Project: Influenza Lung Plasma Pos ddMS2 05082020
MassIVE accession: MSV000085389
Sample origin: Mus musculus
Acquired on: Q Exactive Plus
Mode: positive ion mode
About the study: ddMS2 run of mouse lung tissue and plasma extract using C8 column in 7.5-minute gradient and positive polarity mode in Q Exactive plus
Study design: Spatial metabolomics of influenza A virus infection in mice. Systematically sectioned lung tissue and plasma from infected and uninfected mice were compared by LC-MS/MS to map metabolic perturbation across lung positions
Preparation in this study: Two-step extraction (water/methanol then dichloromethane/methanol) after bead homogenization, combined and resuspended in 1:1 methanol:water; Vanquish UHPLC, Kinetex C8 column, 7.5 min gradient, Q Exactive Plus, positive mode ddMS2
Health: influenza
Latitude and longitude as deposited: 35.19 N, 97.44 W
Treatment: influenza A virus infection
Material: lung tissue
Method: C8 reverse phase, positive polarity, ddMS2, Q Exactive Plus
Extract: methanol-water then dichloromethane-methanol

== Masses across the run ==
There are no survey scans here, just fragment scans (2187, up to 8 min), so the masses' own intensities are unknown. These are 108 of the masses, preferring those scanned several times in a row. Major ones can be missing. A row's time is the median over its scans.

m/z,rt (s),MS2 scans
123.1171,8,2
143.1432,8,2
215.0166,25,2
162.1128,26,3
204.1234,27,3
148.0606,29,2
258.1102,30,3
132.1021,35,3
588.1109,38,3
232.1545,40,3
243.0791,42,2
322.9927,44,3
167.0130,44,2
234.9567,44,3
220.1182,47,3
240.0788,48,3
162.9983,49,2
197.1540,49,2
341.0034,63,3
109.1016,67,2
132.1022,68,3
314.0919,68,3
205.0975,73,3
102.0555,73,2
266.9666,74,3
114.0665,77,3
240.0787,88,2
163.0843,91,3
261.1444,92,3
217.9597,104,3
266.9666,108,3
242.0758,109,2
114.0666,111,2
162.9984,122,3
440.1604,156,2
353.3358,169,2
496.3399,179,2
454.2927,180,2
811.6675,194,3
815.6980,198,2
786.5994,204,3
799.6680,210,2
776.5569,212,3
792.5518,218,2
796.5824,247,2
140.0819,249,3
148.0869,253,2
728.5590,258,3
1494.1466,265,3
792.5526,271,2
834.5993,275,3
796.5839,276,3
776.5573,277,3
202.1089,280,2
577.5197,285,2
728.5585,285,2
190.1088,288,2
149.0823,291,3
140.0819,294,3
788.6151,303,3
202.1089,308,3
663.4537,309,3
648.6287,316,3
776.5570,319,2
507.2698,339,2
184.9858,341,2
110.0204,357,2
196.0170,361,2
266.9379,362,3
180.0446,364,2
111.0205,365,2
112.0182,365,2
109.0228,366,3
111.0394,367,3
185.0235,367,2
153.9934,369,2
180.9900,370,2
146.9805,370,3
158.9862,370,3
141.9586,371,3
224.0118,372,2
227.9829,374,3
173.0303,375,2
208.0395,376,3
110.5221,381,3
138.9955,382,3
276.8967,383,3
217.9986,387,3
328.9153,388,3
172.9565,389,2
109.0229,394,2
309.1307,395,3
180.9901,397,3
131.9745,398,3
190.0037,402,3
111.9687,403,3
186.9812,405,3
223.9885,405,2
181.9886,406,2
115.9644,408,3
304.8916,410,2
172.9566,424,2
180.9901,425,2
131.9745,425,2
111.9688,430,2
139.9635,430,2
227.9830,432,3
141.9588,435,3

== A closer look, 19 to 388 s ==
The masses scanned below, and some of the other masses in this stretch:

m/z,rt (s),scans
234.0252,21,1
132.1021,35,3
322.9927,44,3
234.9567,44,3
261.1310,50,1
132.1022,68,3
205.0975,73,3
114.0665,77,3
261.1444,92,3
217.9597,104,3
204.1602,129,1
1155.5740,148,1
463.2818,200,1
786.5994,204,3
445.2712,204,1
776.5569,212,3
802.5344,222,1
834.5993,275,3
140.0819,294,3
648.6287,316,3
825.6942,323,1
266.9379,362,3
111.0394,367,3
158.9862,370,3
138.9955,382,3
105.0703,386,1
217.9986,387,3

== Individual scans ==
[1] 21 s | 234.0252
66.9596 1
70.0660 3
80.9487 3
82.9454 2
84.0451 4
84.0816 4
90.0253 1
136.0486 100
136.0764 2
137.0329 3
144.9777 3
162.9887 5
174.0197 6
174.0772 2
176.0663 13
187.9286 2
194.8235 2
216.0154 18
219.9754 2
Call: Likely Phosphocreatine, CN(CC(=O)O)C(=N)NP(=O)(O)O (C4H10N3O5P, [M+Na]+). Estimated probability 0.74.
Peak formulas, by exact mass: 136.0486 C4H7N3NaO+; 216.0154 C4H8N3NaO4P+
Ranked candidates for C4H10N3O5P [M+Na]+: 0.74 Phosphocreatine, CN(CC(=O)O)C(=N)NP(=O)(O)O; 0.04 CC(NC(=N)NP(=O)(O)O)C(=O)O (in silico); 0.22 other

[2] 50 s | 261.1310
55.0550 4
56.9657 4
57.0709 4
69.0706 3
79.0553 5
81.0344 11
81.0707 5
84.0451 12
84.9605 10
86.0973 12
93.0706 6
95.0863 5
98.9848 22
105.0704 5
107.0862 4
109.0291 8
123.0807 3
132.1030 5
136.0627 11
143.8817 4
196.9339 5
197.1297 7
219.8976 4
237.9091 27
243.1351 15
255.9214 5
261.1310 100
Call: Fragments with one fitting formula: 107.0862 C8H11+, 105.0704 C8H9+, 95.0863 C7H11+, 93.0706 C7H9+, 84.0451 C4H6NO+, 81.0707 C6H9+, 81.0344 C5H5O+, 79.0553 C6H7+, 69.0706 C5H9+, 57.0709 C4H9+, 55.0550 C4H7+. No confident formula. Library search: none.

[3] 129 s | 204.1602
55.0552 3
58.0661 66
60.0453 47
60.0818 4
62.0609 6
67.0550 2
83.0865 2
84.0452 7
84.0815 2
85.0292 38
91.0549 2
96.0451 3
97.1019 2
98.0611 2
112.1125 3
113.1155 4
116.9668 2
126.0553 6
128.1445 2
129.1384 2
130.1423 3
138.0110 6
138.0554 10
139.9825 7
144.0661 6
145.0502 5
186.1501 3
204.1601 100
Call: Tentative composition C10H22NO3+. Estimated probability 0.76.
Peak formulas, by exact mass: 55.0552 C4H7+; 58.0661 C3H8N+; 60.0453 C2H6NO+; 60.0818 C3H10N+; 62.0609 C2H8NO+; 84.0452 C4H6NO+; 85.0292 C4H5O2+; 112.1125 C7H14N+; 186.1501 C10H20NO2+; 204.1601 precursor

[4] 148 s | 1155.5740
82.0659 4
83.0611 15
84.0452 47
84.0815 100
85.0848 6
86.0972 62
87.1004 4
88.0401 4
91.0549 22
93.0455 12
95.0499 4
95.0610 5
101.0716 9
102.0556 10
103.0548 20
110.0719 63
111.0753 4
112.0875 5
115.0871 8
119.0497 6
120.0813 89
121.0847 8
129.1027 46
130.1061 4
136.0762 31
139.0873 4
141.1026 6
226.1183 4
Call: Fragments with one fitting formula: 120.0813 C8H10N+, 115.0871 C5H11N2O+, 110.0719 C5H8N3+, 103.0548 C8H7+, 102.0556 C4H8NO2+, 101.0716 C4H9N2O+, 95.0610 C5H7N2+, 93.0455 C5H5N2+, 91.0549 C7H7+, 86.0972 C5H12N+, 84.0815 C5H10N+, 84.0452 C4H6NO+, 83.0611 C4H7N2+. No confident formula. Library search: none.

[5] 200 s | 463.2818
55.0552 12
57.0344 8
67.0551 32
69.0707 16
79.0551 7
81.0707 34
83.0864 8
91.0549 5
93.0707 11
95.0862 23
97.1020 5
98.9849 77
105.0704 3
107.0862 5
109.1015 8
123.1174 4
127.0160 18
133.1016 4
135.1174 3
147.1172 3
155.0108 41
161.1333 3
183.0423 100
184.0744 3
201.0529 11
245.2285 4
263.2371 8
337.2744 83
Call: Tentatively CCCCCC=CCC=CCCCCCCCC(=O)OCC(O)COP(=O)(O)OCC or a related isomer (C23H43O7P, [M+H]+). Estimated probability 0.61. Class: Glycerophospholipids.
Peak formulas, by exact mass: 55.0552 C4H7+; 57.0344 C3H5O+; 67.0551 C5H7+; 69.0707 C5H9+; 79.0551 C6H7+; 81.0707 C6H9+; 83.0864 C6H11+; 91.0549 C7H7+; 93.0707 C7H9+; 95.0862 C7H11+; 97.1020 C7H13+; 98.9849 H4O4P+; 107.0862 C8H11+; 109.1015 C8H13+; 127.0160 C2H8O4P+; 155.0108 C3H8O5P+; 183.0423 C5H12O5P+; 201.0529 C5H14O6P+; 245.2285 C18H29+; 337.2744 C21H37O3+

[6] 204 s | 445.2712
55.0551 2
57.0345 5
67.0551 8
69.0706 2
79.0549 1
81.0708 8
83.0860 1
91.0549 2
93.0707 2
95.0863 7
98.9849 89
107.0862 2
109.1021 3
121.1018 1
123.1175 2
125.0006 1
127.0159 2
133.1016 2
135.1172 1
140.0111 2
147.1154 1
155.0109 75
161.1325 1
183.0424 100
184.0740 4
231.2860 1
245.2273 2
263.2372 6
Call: Elutes with scan 5, and the two masses fit one molecule, C23H43O7P, as [M+H]+ there and [M+H-H2O]+ here. That would make the ion C23H42O6P+.
Peak formulas, by exact mass: 57.0345 C3H5O+; 67.0551 C5H7+; 81.0708 C6H9+; 95.0863 C7H11+; 98.9849 H4O4P+; 155.0109 C3H8O5P+; 183.0424 C5H12O5P+

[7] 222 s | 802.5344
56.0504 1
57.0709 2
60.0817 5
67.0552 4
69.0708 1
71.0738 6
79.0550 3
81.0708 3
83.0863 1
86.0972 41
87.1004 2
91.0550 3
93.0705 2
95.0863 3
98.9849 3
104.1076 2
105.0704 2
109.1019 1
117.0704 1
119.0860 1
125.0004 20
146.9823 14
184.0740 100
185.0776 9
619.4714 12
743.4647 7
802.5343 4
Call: C46H77NO8P+; most likely C46H76NO8P as [M+H]+. No structure assigned. Estimated probability 0.82. Class: Glycerophospholipids.
Peak formulas, by exact mass: 60.0817 C3H10N+; 67.0552 C5H7+; 86.0972 C5H12N+; 125.0004 C2H6O4P+; 184.0740 C5H15NO4P+; 619.4714 C34H68O7P+; 802.5343 precursor

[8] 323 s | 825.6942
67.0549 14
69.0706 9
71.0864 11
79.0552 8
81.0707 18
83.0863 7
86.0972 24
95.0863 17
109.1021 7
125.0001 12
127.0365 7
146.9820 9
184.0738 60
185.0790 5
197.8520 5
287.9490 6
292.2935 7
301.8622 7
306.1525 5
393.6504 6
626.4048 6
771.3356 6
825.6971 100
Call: Fragments with one fitting formula: 109.1021 C8H13+, 95.0863 C7H11+, 86.0972 C5H12N+, 83.0863 C6H11+, 81.0707 C6H9+, 79.0552 C6H7+, 71.0864 C5H11+, 69.0706 C5H9+, 67.0549 C5H7+. No confident formula. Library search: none.

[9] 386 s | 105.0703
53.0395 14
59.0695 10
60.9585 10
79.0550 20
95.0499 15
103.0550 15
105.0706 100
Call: Ion formula C8H9+; adduct and structure open.

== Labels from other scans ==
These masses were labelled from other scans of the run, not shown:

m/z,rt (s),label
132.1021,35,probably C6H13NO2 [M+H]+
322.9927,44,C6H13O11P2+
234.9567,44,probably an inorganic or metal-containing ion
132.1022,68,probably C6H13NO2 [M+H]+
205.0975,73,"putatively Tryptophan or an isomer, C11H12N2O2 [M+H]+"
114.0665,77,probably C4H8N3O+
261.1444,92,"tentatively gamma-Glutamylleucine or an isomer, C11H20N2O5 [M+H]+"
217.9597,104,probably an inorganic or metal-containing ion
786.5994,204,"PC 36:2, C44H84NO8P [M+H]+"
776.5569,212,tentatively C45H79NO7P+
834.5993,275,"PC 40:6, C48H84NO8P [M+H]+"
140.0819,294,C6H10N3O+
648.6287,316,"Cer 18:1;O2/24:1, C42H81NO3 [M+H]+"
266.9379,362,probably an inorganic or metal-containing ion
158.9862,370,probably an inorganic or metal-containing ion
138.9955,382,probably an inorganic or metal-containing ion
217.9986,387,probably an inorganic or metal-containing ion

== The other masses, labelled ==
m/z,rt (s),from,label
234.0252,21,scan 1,"likely Phosphocreatine, C4H10N3O5P [M+Na]+"
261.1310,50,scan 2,unlabelled
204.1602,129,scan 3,tentatively C10H22NO3+
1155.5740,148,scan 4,unlabelled
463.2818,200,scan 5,"tentatively CCCCCC=CCC=CCCCCCCCC(=O)OCC(O)COP(=O)(O)OCC or an isomer, C23H43O7P [M+H]+"
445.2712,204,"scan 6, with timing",probably [M+H-H2O]+ of the molecule that gives 463.2818 (tentatively CCCCCC=CCC=CCCCCCCCC(=O)OCC(O)COP(=O)(O)OCC or an isomer)
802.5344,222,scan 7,probably C46H76NO8P [M+H]+
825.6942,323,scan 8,unlabelled
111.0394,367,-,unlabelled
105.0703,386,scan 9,probably C8H9+

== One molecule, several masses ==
- At 200 s, 2 masses probably come from one molecule, tentatively CCCCCC=CCC=CCCCCCCCC(=O)OCC(O)COP(=O)(O)OCC or an isomer (C23H43O7P): 463.2818 [M+H]+ and 445.2712 [M+H-H2O]+.